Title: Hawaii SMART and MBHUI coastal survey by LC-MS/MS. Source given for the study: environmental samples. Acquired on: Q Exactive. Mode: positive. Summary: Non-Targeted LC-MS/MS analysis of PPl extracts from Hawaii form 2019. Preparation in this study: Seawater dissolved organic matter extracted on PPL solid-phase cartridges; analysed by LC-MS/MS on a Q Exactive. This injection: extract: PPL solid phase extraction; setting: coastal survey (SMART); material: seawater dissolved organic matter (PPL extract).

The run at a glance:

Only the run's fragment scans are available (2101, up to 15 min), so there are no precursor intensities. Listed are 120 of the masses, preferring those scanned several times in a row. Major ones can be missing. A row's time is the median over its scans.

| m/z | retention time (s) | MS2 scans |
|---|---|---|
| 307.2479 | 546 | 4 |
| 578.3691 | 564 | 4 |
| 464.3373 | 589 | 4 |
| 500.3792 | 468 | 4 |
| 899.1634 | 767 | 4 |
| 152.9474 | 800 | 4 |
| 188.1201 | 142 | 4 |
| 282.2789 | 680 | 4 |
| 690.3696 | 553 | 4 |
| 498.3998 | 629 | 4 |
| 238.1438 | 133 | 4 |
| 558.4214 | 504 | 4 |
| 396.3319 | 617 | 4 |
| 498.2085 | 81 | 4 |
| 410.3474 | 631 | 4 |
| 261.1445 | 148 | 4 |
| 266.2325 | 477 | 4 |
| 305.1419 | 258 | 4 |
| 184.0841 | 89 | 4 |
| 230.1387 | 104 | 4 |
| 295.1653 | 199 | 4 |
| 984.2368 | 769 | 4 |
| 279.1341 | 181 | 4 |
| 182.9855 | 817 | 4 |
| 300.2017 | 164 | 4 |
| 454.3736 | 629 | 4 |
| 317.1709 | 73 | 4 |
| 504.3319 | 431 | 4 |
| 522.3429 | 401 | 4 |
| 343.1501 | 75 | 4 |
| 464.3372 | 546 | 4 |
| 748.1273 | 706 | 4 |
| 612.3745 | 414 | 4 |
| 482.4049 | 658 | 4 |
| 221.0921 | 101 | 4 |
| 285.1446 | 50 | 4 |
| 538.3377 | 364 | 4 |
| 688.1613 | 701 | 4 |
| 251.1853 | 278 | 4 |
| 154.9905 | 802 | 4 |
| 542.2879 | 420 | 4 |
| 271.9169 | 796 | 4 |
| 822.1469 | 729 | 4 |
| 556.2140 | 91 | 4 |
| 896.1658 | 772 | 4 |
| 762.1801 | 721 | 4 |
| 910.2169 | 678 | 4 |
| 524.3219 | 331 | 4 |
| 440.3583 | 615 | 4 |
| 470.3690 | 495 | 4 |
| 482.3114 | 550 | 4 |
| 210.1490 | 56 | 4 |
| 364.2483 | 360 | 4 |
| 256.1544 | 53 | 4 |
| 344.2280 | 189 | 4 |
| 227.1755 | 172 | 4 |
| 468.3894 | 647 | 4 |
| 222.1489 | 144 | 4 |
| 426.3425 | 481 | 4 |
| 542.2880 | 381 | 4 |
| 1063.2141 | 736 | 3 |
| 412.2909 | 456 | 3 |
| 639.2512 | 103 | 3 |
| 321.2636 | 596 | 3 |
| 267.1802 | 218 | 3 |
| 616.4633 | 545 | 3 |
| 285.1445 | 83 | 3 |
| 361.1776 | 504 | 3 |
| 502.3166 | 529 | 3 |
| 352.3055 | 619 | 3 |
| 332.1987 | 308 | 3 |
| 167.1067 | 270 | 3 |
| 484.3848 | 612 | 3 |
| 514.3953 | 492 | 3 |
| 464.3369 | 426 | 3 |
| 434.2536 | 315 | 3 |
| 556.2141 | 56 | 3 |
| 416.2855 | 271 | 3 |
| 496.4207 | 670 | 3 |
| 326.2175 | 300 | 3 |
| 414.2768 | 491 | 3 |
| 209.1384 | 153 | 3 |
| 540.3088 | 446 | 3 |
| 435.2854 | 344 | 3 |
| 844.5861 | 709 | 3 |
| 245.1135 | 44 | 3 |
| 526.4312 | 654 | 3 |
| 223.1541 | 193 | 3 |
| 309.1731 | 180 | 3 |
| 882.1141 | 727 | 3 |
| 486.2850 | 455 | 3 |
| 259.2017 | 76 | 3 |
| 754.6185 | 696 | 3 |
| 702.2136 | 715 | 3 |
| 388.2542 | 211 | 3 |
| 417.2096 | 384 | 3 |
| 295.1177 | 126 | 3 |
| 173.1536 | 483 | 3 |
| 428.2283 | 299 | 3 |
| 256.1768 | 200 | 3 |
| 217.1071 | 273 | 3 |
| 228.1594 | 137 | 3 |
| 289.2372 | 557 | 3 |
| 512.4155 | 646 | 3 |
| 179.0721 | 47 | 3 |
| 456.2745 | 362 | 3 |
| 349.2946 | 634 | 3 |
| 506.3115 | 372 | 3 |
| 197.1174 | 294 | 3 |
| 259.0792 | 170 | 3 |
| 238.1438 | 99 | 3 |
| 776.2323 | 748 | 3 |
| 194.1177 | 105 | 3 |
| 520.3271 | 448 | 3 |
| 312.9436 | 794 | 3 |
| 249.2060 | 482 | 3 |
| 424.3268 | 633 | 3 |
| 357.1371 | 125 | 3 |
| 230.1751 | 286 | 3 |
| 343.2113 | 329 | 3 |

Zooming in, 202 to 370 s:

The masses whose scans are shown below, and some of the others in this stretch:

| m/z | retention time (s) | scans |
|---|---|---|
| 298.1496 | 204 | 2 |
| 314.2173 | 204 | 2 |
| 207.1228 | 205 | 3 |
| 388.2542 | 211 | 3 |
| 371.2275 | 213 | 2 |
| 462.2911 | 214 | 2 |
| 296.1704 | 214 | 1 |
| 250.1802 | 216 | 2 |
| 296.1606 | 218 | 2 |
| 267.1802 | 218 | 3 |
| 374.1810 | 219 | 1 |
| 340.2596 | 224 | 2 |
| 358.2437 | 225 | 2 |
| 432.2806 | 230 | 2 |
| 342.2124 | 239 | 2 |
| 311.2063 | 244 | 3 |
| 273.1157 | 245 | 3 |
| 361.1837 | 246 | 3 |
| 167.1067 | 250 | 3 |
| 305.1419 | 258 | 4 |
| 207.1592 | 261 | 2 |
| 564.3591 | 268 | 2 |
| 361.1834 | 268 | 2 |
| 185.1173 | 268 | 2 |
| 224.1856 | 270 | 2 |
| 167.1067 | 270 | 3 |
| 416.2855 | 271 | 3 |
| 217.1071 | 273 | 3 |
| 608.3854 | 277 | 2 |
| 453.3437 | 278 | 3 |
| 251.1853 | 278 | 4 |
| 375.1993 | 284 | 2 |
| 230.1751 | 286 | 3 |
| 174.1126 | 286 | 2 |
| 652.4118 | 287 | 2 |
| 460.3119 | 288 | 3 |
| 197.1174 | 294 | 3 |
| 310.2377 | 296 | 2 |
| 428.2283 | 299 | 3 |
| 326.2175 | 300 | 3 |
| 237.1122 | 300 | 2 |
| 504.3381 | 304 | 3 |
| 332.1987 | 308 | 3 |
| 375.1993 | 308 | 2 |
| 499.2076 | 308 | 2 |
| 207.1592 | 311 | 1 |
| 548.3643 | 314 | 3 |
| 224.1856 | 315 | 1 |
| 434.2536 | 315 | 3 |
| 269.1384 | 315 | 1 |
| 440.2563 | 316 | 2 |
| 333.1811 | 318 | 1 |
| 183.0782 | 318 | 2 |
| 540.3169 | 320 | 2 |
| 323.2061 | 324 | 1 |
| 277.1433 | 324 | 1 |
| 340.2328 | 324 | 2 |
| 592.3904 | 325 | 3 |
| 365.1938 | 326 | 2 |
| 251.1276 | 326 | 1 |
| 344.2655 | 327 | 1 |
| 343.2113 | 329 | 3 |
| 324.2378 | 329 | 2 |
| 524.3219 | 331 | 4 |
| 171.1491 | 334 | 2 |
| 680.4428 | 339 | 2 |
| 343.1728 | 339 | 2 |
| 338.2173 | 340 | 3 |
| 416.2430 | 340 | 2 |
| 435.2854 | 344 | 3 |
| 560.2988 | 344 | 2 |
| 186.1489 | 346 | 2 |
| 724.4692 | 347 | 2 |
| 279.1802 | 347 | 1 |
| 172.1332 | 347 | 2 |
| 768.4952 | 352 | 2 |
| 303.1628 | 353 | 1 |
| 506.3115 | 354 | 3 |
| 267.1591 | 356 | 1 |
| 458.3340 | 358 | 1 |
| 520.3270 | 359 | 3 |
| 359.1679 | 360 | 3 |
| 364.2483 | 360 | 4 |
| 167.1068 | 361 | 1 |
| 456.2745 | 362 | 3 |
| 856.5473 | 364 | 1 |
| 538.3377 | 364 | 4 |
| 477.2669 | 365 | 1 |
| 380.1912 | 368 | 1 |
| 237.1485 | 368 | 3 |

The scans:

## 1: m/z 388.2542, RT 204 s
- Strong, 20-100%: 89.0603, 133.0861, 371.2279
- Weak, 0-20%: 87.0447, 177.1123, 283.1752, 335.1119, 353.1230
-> [M+NH4]+ of C16H34O9, probably Octaethylene glycol, OCCOCCOCCOCCOCCOCCOCCOCCO. Class: Organooxygen compounds.
Peak assignments: 371.2279 C16H35O9+ loss of NH3 | 177.1123 C8H17O4+ (*CCOCCOCCOCCO) | 133.0861 C6H13O3+ (*CCOCCOCCO) | 89.0603 C4H9O2+ (*CCOCCO) | 87.0447 C4H7O2+
Ranked candidates for C16H34O9 [M+NH4]+: 89% Octaethylene glycol, OCCOCCOCCOCCOCCOCCOCCOCCO | 11% something else

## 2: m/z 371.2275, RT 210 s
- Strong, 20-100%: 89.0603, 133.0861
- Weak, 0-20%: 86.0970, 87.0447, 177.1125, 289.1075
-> Appears at about the same time as scan 1, and the two masses fit one molecule, C16H34O9, as [M+NH4]+ there and [M+H]+ here. [M+H]+ of C16H34O9; best candidate, uncertain: Octaethylene glycol, OCCOCCOCCOCCOCCOCCOCCOCCO.
Peak assignments: 177.1125 C8H17O4+ | 133.0861 C6H13O3+ | 89.0603 C4H9O2+ | 87.0447 C4H7O2+
Ranked candidates for C16H34O9 [M+H]+: 64% Octaethylene glycol, OCCOCCOCCOCCOCCOCCOCCOCCO | 36% something else

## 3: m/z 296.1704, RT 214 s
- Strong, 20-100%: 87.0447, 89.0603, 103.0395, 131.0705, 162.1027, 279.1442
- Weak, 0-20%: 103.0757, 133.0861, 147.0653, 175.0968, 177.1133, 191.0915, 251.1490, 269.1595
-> [M+NH4]+ of C12H22O7; best candidate, uncertain: 1,4,7,10,13,16-hexaoxacyclooctadecan-2-one, O=C1COCCOCCOCCOCCOCCO1.
Peak assignments: 279.1442 C12H23O7+ loss of NH3 | 269.1595 C11H25O7+ loss of HCN | 251.1490 C11H23O6+ loss of CH3NO | 191.0915 C8H15O5+ | 177.1133 C8H17O4+ | 175.0968 C8H15O4+ | 147.0653 C6H11O4+ | 133.0861 C6H13O3+ | 131.0705 C6H11O3+ | 103.0757 C5H11O2+ | 103.0395 C4H7O3+ | 89.0603 C4H9O2+ | 87.0447 C4H7O2+
Ranked candidates for C12H22O7 [M+NH4]+: 66% 1,4,7,10,13,16-hexaoxacyclooctadecan-2-one, O=C1COCCOCCOCCOCCOCCO1 | 34% something else

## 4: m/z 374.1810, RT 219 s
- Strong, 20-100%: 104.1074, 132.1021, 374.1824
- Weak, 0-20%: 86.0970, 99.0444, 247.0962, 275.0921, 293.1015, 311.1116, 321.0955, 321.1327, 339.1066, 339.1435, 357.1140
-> Formula candidates: C17H28NO8+, score 0.71. Under C17H28NO8+: assigned product ions: 339.1435 C17H23O7+, 275.0921 C15H15O5+, 247.0962 C14H15O4+, 99.0444 C5H7O2+. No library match.

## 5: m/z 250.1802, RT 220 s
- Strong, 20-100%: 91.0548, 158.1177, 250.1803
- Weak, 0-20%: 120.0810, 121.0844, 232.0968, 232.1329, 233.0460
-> C15H24NO2+; most likely C15H24NO2 as [M]+. No structure assigned.
Peak assignments: 250.1803 C15H24NO2+ (precursor) | 158.1177 C8H16NO2+ loss of C7H8 | 91.0548 C7H7+
Ranked candidates: 21% C[N+](C)(CCCCCC(=O)O)Cc1ccccc1 as [M]+ (in silico) | 3% 8-(benzylamino)octanoic acid, O=C(O)CCCCCCCNCc1ccccc1 as [M+H]+ | 76% something else

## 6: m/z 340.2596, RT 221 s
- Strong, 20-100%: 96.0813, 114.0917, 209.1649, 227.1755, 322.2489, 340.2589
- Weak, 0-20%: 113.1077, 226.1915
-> [M+H]+ of C18H33N3O3, probably O=C1CCCCCNC(=O)CCCCCNC(=O)CCCCCN1. Class: Lactams.
Peak assignments: 340.2589 C18H34N3O3+ (precursor) | 322.2489 C18H32N3O2+ loss of H2O | 227.1755 C12H23N2O2+ | 226.1915 C12H24N3O+ | 209.1649 C12H21N2O+ | 114.0917 C6H12NO+ | 113.1077 C6H13N2+ | 96.0813 C6H10N+
Ranked candidates for C18H33N3O3 [M+H]+: 75% O=C1CCCCCNC(=O)CCCCCNC(=O)CCCCCN1 | 25% something else

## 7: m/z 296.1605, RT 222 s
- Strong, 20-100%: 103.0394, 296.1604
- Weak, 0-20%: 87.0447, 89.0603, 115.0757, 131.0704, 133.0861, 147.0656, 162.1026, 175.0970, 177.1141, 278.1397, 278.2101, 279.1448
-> Ion formula probably C14H22N3O4+. The call may need more than this one scan.
Peak assignments: 296.1604 C14H22N3O4+ (precursor) | 175.0970 C8H15O4+ | 162.1026 C9H12N3+ | 147.0656 C6H11O4+ | 131.0704 C6H11O3+ | 115.0757 C6H11O2+ | 103.0394 C4H7O3+ | 87.0447 C4H7O2+
Ranked candidates for C14H18N2O4 [M+NH4]+: 8% tyrosyl-proline, NC(Cc1ccc(O)cc1)C(=O)N1CCCC1C(=O)O | 3% prolyltyrosine, O=C(O)C(Cc1ccc(O)cc1)NC(=O)C1CCCN1 | 89% something else

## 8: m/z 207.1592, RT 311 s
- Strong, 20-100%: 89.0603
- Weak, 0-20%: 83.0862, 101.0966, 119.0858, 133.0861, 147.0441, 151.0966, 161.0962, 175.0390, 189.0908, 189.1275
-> [M+H]+ of C10H22O4; probably Triethylene glycol monobutyl ether, CCCCOCCOCCOCCO or a near isomer. Class: Organooxygen compounds.
Peak assignments: 151.0966 C6H15O4+ loss of C4H8 | 133.0861 C6H13O3+ loss of C4H10O | 101.0966 C6H13O+ | 89.0603 C4H9O2+ | 83.0862 C6H11+
Ranked candidates for C10H22O4 [M+H]+: 27% Triethylene glycol monobutyl ether, CCCCOCCOCCOCCO | 73% something else

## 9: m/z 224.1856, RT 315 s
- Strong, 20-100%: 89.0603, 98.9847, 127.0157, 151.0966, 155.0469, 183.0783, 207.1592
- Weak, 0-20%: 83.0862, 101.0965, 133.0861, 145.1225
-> Comes out with scan 8, and the two masses fit one molecule, C10H22O4, as [M+H]+ there and [M+NH4]+ here. The ion is then C10H26NO4+.

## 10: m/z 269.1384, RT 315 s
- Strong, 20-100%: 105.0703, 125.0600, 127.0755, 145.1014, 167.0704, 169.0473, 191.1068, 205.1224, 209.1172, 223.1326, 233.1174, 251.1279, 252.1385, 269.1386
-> C14H21O5+; most likely C14H20O5 as [M+H]+. No structure assigned.
Peak assignments: 269.1386 C14H21O5+ (precursor) | 251.1279 C14H19O4+ loss of H2O | 233.1174 C14H17O3+ loss of 2 H2O | 223.1326 C13H19O3+ loss of CH2O2 | 209.1172 C12H17O3+ loss of C2H4O2 | 205.1224 C13H17O2+ loss of CH2O2 + H2O | 191.1068 C12H15O2+ loss of C2H6O3 | 167.0704 C9H11O3+ | 145.1014 C11H13+ | 127.0755 C7H11O2+ | 125.0600 C7H9O2+ | 105.0703 C8H9+

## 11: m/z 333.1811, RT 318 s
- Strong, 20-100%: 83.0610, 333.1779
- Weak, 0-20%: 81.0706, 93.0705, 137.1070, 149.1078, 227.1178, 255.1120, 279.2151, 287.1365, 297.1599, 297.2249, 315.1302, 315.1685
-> Neutral losses: 2 H2O to 297.1599. By mass alone: 149.1078 C9H13N2+, 93.0705 C7H9+, 83.0610 C4H7N2+. Formula: undetermined. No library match.

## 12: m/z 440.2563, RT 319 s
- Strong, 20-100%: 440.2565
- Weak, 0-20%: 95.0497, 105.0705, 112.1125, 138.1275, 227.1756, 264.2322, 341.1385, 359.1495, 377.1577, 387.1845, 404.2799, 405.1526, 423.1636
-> Neutral losses: HCl to 404.2799. By mass alone: 138.1275 C9H16N+, 112.1125 C7H14N+, 105.0705 C8H9+, 95.0497 C6H7O+. Formula candidates: C24H39ClNO4+, score 0.13. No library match.

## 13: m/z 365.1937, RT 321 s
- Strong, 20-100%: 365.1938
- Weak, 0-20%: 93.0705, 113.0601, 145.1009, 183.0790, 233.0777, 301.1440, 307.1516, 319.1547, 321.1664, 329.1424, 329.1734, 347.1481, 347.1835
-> C18H30NaO6+; most likely C18H30O6 as [M+Na]+. No structure assigned. A better scan would help confirm this.
Peak assignments: 365.1938 C18H30NaO6+ (precursor) | 347.1835 C18H28NaO5+ loss of H2O | 307.1516 C15H24NaO5+ loss of C3H6O | 145.1009 C11H13+ | 113.0601 C6H9O2+ | 93.0705 C7H9+
Ranked candidates for C18H30O6 [M+Na]+: 16% COC(=O)C=C(C)CC1OCC(CC=CC(C)C(C)O)C(O)C1O | 8% 2,3-Dinor-TXB2 (LMFA03030003), CCCCCC(O)C=CC1OC(O)CC(O)C1CC=CCC(=O)O | 76% something else

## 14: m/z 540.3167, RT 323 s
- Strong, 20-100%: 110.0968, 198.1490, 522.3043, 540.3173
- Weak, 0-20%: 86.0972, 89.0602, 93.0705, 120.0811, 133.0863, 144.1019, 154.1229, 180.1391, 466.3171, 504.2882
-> Neutral losses: C2H2O3 to 466.3171. By mass alone: 154.1229 C9H16NO+, 144.1019 C7H14NO2+, 133.0863 C6H13O3+, 120.0811 C8H10N+, 110.0968 C7H12N+, 93.0705 C7H9+, 89.0602 C4H9O2+. Formula: undetermined. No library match.

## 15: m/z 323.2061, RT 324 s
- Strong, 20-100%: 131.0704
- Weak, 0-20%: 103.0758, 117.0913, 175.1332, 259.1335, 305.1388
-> C15H31O7+; most likely C15H30O7 as [M+H]+. No structure assigned.
Peak assignments: 131.0704 C6H11O3+ | 117.0913 C6H13O2+ | 103.0758 C5H11O2+

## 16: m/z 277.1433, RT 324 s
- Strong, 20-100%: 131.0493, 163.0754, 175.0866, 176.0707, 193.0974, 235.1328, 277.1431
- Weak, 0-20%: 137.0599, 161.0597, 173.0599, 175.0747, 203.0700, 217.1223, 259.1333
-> Composition C16H21O4+; not identified further.
Peak assignments: 277.1431 C16H21O4+ (precursor) | 259.1333 C16H19O3+ loss of H2O | 235.1328 C14H19O3+ loss of C2H2O | 217.1223 C14H17O2+ loss of C2H4O2 | 203.0700 C12H11O3+ loss of C4H10O | 175.0747 C11H11O2+ | 173.0599 C11H9O2+ | 163.0754 C10H11O2+ | 161.0597 C10H9O2+ | 137.0599 C8H9O2+ | 131.0493 C9H7O+

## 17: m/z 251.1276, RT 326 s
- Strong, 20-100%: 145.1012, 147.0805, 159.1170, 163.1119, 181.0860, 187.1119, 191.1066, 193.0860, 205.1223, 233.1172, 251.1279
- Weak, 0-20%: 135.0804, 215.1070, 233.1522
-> Composition C14H19O4+; not identified further. A better scan would help confirm this.
Peak assignments: 251.1279 C14H19O4+ (precursor) | 233.1172 C14H17O3+ loss of H2O | 215.1070 C14H15O2+ loss of 2 H2O | 205.1223 C13H17O2+ loss of CH2O2 | 193.0860 C11H13O3+ loss of C3H6O | 191.1066 C12H15O2+ loss of C2H4O2 | 187.1119 C13H15O+ loss of CH2O2 + H2O | 181.0860 C10H13O3+ loss of C4H6O | 163.1119 C11H15O+ loss of C3H4O3 | 159.1170 C12H15+ loss of C2H4O4 | 147.0805 C10H11O+ | 145.1012 C11H13+ | 135.0804 C9H11O+

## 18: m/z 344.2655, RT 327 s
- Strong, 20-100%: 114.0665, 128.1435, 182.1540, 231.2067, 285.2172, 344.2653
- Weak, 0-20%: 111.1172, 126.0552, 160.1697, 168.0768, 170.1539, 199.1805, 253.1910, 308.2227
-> Formula candidates: C16H34N5O3+, score 0.85. If right, neutral C16H33N5O3, [M+H]+. Under C16H34N5O3+: assigned ions: 285.2172 C15H29N2O3+, 253.1910 C14H25N2O2+, 231.2067 C12H27N2O2+, 199.1805 C11H23N2O+, 182.1540 C11H20NO+, 170.1539 C10H20NO+, 168.0768 C7H10N3O2+, 160.1697 C9H22NO+, 128.1435 C8H18N+, 126.0552 C6H8NO2+, 114.0665 C4H8N3O+, 111.1172 C8H15+. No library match.

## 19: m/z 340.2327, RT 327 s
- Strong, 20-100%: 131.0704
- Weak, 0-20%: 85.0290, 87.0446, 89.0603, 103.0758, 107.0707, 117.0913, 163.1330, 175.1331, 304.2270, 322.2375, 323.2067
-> Comes out with scan 15, and together they fit one molecule, C15H30O7, as [M+H]+ there and [M+NH4]+ here. That would make the ion C15H34NO7+.
Peak assignments: 323.2067 C15H31O7+ loss of NH3 | 163.1330 C8H19O3+ | 131.0704 C6H11O3+ | 117.0913 C6H13O2+ | 103.0758 C5H11O2+ | 89.0603 C4H9O2+ | 87.0446 C4H7O2+

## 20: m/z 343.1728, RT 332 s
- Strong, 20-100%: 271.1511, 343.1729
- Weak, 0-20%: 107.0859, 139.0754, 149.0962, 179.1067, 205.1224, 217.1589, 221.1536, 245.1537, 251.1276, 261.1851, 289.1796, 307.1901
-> Composition C15H28NaO7+; not identified further. Another ion of the same compound would help confirm this.

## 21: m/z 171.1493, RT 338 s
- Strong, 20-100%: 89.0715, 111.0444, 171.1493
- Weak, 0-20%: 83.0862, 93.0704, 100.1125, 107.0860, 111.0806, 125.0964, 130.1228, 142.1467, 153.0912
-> C9H19N2O+; most likely C9H18N2O as [M+H]+. No structure assigned.
Peak assignments: 171.1493 C9H19N2O+ (precursor) | 125.0964 C8H13O+ loss of CH6N2 | 107.0860 C8H11+ | 100.1125 C6H14N+ loss of C3H5NO | 89.0715 C3H9N2O+ loss of C6H10 | 83.0862 C6H11+ loss of C3H8N2O
Ranked candidates for C9H18N2O [M+H]+: 24% 3-Cyclohexyl-1,1-dimethylurea, CN(C)C(=O)NC1CCCCC1 | 5% 1-Cyclohexyl-3-ethylurea, CCNC(=O)NC1CCCCC1 | 71% something else

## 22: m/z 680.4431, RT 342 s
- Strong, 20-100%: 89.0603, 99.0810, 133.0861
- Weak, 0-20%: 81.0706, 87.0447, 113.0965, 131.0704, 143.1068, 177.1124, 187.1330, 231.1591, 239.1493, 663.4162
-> [M+NH4]+ of C30H62O15; a weak lead is OCCOCCOCCOCCOCCOCCOCCCCOCCOCCOCCOCCOCCOCCOCCO or something close to it. Class: Organooxygen compounds.
Peak assignments: 663.4162 C30H63O15+ loss of NH3 | 231.1591 C12H23O4+ | 187.1330 C10H19O3+ | 177.1124 C8H17O4+ | 143.1068 C8H15O2+ | 133.0861 C6H13O3+ | 113.0965 C7H13O+ | 99.0810 C6H11O+ | 89.0603 C4H9O2+ | 87.0447 C4H7O2+ | 81.0706 C6H9+

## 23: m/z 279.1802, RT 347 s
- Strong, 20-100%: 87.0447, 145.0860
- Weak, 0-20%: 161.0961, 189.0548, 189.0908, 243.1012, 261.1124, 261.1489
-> C13H27O6+; most likely C13H26O6 as [M+H]+. No structure assigned.
Peak assignments: 145.0860 C7H13O3+ | 87.0447 C4H7O2+

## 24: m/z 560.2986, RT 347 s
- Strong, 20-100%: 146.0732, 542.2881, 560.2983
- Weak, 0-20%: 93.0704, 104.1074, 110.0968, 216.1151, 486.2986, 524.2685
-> Neutral losses: H2O to 542.2881. Formula candidates: C27H47NO9P+, score 0.71; C32H43NNaO6+, score 0.10; C28H47ClNO8+, score 0.09. If right, neutral C27H46NO9P, [M+H]+. Under C27H47NO9P+: assigned product ions: 542.2881 C27H45NO8P+, 486.2986 C25H45NO6P+, 110.0968 C7H12N+, 104.1074 C5H14NO+, 93.0704 C7H9+. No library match.

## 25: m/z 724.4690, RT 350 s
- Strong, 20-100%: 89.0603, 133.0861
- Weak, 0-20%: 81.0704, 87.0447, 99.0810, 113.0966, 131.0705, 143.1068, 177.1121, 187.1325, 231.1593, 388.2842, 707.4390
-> Ion formula probably C32H70NO16+.
Peak assignments: 388.2842 C24H38NO3+ | 187.1325 C10H19O3+ | 177.1121 C8H17O4+ | 143.1068 C8H15O2+ | 133.0861 C6H13O3+ | 99.0810 C6H11O+ | 89.0603 C4H9O2+ | 87.0447 C4H7O2+ | 81.0704 C6H9+
Ranked candidates for C32H66O16 [M+NH4]+: 11% OCCOCCOCCOCCOCCOCCOCCOCCCCOCCOCCOCCOCCOCCOCCOCCO (in silico) | 4% CCOCCOCCOCCOCCOCCOCCOCCOCCOCCOCCOCCOCCOCCOCCOCCO | 85% something else

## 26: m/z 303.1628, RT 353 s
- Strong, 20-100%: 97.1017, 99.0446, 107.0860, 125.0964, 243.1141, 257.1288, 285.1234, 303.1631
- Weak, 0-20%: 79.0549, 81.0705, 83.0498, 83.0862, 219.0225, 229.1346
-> Ion formula probably C15H27O4S+.
Peak assignments: 303.1631 C15H27O4S+ (precursor) | 125.0964 C8H13O+ | 107.0860 C8H11+ | 99.0446 C5H7O2+ | 97.1017 C7H13+ | 83.0862 C6H11+ | 83.0498 C5H7O+ | 81.0705 C6H9+ | 79.0549 C6H7+

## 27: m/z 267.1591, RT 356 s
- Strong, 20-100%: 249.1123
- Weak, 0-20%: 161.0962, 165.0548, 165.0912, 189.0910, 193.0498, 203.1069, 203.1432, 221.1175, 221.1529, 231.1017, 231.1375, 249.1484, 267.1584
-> Composition C15H23O4+; not identified further. Much of the strong signal is not assigned to this ion.

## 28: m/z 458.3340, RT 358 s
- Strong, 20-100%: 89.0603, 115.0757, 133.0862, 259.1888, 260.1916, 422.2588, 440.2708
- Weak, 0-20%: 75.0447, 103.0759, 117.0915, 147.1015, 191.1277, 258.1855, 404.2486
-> C21H48NO9+; most likely C21H44O9 as [M+NH4]+. No structure assigned.

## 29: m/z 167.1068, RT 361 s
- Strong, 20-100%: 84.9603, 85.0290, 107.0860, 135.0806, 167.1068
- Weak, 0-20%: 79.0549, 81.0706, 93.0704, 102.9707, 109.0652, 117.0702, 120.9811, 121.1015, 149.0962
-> C10H15O2+; most likely C10H14O2 as [M+H]+. No structure assigned.
Peak assignments: 167.1068 C10H15O2+ (precursor) | 149.0962 C10H13O+ loss of H2O | 135.0806 C9H11O+ loss of CH4O | 121.1015 C9H13+ loss of CH2O2 | 117.0702 C9H9+ | 109.0652 C7H9O+ loss of C3H6O | 107.0860 C8H11+ loss of C2H4O2 | 93.0704 C7H9+ loss of C3H6O2 | 85.0290 C4H5O2+ loss of C6H10 | 81.0706 C6H9+ loss of C4H6O2 | 79.0549 C6H7+ loss of C4H8O2
Ranked candidates for C10H14O2 [M+H]+: 7% methyl 3-cyclohexylprop-2-ynoate, COC(=O)C#CC1CCCCC1 | 6% 3-methoxy-3a,4,5,6,7,7a-hexahydroinden-1-one, COC1=CC(=O)C2CCCCC12 | 87% something else

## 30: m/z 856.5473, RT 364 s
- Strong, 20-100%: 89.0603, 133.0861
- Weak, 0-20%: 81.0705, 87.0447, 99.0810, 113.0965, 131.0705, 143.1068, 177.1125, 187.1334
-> Ion formula probably C38H82NO19+. Class: Organooxygen compounds.
Peak assignments: 177.1125 C8H17O4+ | 143.1068 C8H15O2+ | 133.0861 C6H13O3+ | 131.0705 C6H11O3+ | 99.0810 C6H11O+ | 89.0603 C4H9O2+ | 87.0447 C4H7O2+ | 81.0705 C6H9+
Ranked candidates for C38H78O19 [M+NH4]+: 8% CCC(CO)(COCCOCCOCCOCCOCCOCCOCCOCCO)COCCOCCOCCOCCOCCOCCOCCOCCO (in silico) | 4% OCCOCCOCCOCCOCCOCCOCCOCCOCCCCOCCOCCOCCOCCOCCOCCOCCOCCOCCO | 88% something else

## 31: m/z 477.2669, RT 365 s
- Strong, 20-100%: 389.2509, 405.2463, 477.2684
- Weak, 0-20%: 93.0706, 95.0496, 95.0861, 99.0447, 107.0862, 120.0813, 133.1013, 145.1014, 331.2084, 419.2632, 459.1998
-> By mass alone: 145.1014 C11H13+, 133.1013 C10H13+, 120.0813 C8H10N+, 107.0862 C8H11+, 99.0447 C5H7O2+, 95.0861 C7H11+, 95.0496 C6H7O+. Formula: undetermined. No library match.

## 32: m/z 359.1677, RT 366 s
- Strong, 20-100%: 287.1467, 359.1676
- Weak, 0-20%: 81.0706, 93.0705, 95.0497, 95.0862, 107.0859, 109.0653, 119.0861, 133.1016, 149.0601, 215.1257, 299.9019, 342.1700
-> By mass alone: 133.1016 C10H13+, 107.0859 C8H11+, 95.0497 C6H7O+. Formula candidates: C21H27O3S+, score 0.28; C15H28NaO8+, score 0.20. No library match.

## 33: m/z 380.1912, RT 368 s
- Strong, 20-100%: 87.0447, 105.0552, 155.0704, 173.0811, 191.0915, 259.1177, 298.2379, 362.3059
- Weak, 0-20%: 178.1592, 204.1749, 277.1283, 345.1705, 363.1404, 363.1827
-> [M+NH4]+ of C16H26O9; best candidate, uncertain: CC(O)CC(=O)OC(C)CC(=O)OC(C)CC(=O)OC(C)CC(=O)O. Class: Carboxylic acids and derivatives.
Peak assignments: 277.1283 C12H21O7+ | 259.1177 C12H19O6+ | 204.1749 C14H22N+ | 191.0915 C8H15O5+ | 178.1592 C12H20N+ | 173.0811 C8H13O4+ | 155.0704 C8H11O3+ | 105.0552 C4H9O3+ | 87.0447 C4H7O2+
Ranked candidates for C16H26O9 [M+NH4]+: 68% CC(O)CC(=O)OC(C)CC(=O)OC(C)CC(=O)OC(C)CC(=O)O | 32% something else

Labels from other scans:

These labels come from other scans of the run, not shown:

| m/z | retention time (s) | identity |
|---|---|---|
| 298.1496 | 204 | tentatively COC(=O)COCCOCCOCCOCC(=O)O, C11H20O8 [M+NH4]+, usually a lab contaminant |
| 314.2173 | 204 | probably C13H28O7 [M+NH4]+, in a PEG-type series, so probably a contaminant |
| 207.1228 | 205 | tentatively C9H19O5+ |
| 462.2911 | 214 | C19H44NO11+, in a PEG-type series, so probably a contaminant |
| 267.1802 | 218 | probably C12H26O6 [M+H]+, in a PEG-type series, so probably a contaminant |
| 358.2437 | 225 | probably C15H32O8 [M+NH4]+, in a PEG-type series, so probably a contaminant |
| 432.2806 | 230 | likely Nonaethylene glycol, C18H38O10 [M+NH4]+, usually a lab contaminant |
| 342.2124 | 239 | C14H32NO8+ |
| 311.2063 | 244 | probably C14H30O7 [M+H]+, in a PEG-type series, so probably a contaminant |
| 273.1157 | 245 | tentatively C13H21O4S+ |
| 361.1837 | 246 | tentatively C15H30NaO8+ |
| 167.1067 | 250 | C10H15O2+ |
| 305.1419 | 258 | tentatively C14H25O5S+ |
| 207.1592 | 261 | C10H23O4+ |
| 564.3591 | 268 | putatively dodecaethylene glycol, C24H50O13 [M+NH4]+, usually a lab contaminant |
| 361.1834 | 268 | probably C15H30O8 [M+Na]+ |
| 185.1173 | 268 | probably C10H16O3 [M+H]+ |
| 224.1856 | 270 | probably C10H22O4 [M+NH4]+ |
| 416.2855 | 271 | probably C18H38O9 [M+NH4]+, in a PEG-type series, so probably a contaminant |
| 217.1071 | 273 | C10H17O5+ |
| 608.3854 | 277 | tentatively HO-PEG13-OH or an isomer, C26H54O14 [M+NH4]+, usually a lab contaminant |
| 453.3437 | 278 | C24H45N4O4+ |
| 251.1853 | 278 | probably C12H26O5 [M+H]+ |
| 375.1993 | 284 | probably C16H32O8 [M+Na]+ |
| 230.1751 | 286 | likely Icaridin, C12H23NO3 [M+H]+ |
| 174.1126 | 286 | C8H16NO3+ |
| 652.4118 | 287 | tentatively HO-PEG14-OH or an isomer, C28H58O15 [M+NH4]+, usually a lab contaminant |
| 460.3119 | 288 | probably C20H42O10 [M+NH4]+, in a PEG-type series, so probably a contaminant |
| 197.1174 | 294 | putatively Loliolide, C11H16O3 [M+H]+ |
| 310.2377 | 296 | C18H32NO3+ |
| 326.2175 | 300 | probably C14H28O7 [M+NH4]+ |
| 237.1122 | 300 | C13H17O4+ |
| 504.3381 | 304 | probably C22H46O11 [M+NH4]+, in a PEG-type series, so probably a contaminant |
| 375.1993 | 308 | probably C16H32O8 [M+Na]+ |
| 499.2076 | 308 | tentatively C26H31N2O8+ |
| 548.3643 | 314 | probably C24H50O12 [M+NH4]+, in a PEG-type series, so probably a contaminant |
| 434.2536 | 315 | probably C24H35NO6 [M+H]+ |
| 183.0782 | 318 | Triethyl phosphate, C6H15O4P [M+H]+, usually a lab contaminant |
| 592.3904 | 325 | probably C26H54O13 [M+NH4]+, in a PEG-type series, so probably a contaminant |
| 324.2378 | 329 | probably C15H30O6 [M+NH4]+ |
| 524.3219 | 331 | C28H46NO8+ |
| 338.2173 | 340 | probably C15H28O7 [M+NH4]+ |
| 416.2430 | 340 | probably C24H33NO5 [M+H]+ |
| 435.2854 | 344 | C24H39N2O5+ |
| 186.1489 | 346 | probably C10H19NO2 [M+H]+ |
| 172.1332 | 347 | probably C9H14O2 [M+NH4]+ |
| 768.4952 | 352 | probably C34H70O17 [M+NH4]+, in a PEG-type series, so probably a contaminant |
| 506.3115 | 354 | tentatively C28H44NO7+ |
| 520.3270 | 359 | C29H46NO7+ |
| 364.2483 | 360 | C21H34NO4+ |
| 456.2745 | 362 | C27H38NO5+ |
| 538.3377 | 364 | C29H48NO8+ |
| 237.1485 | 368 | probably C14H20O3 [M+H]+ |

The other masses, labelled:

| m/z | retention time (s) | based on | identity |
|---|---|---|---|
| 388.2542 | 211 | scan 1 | likely Octaethylene glycol, C16H34O9 [M+NH4]+, usually a lab contaminant |
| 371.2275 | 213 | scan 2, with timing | probably [M+H]+ of the molecule that gives 388.2542 (likely Octaethylene glycol), usually a lab contaminant |
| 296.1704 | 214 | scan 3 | tentatively 1,4,7,10,13,16-hexaoxacyclooctadecan-2-one, C12H22O7 [M+NH4]+, usually a lab contaminant |
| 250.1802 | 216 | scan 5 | probably C15H24NO2 [M]+ |
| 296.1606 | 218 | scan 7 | tentatively C14H22N3O4+ |
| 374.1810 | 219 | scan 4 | not assigned |
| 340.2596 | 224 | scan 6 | likely O=C1CCCCCNC(=O)CCCCCNC(=O)CCCCCN1, C18H33N3O3 [M+H]+, usually a lab contaminant |
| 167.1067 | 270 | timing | probably [M+H-H2O]+ of the molecule that gives 185.1173 (C10H16O3) |
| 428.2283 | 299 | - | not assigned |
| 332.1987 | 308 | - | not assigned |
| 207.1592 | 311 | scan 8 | likely Triethylene glycol monobutyl ether or an isomer, C10H22O4 [M+H]+, usually a lab contaminant |
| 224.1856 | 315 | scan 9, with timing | probably [M+NH4]+ of the molecule that gives 207.1592 (likely Triethylene glycol monobutyl ether or an isomer), usually a lab contaminant |
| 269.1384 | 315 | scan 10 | probably C14H20O5 [M+H]+ |
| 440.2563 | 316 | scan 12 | not assigned |
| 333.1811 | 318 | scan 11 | not assigned |
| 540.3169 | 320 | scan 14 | not assigned |
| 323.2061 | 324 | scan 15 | probably C15H30O7 [M+H]+ |
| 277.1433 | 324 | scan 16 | C16H21O4+ |
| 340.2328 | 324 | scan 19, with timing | probably [M+NH4]+ of the molecule that gives 323.2061 (C15H30O7) |
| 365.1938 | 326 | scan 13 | probably C18H30O6 [M+Na]+ |
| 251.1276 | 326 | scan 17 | probably C14H19O4+ |
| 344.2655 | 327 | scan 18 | not assigned |
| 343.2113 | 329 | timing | probably [M+H]+ of the molecule that gives 365.1938 (C18H30O6) |
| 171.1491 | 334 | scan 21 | probably C9H18N2O [M+H]+ |
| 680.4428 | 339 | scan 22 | tentatively OCCOCCOCCOCCOCCOCCOCCCCOCCOCCOCCOCCOCCOCCOCCO or an isomer, C30H62O15 [M+NH4]+, usually a lab contaminant |
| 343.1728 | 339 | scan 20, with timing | probably [M+Na]+ of the molecule that gives 338.2173 (C15H28O7) |
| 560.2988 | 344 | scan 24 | not assigned |
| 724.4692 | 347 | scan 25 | tentatively C32H70NO16+, in a PEG-type series, so probably a contaminant |
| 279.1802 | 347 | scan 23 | probably C13H26O6 [M+H]+ |
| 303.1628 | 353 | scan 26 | tentatively C15H27O4S+ |
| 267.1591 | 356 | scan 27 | probably C15H23O4+ (the spectrum may be mixed) |
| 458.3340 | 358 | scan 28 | probably C21H44O9 [M+NH4]+ |
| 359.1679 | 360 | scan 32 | not assigned |
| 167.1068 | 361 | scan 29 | probably C10H14O2 [M+H]+ |
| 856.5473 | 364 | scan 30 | tentatively C38H82NO19+, in a PEG-type series, so probably a contaminant |
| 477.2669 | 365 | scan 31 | not assigned |
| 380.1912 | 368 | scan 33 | tentatively CC(O)CC(=O)OC(C)CC(=O)OC(C)CC(=O)OC(C)CC(=O)O, C16H26O9 [M+NH4]+ |

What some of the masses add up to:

- At 211 s, 2 masses probably come from one molecule, likely Octaethylene glycol (C16H34O9), usually a lab contaminant: 388.2542 [M+NH4]+ and 371.2275 [M+H]+.
- At 268 s, 2 masses probably come from one molecule, C10H16O3: 185.1173 [M+H]+ and 167.1067 [M+H-H2O]+.
- At 311 s, 2 masses probably come from one molecule, likely Triethylene glycol monobutyl ether or an isomer (C10H22O4), usually a lab contaminant: 207.1592 [M+H]+ and 224.1856 [M+NH4]+.
- At 324 s, 2 masses probably come from one molecule, C15H30O7: 323.2061 [M+H]+ and 340.2328 [M+NH4]+.
- At 326 s, 2 masses probably come from one molecule, C18H30O6: 365.1938 [M+Na]+ and 343.2113 [M+H]+.
- At 340 s, 2 masses probably come from one molecule, C15H28O7: 338.2173 [M+NH4]+ and 343.1728 [M+Na]+.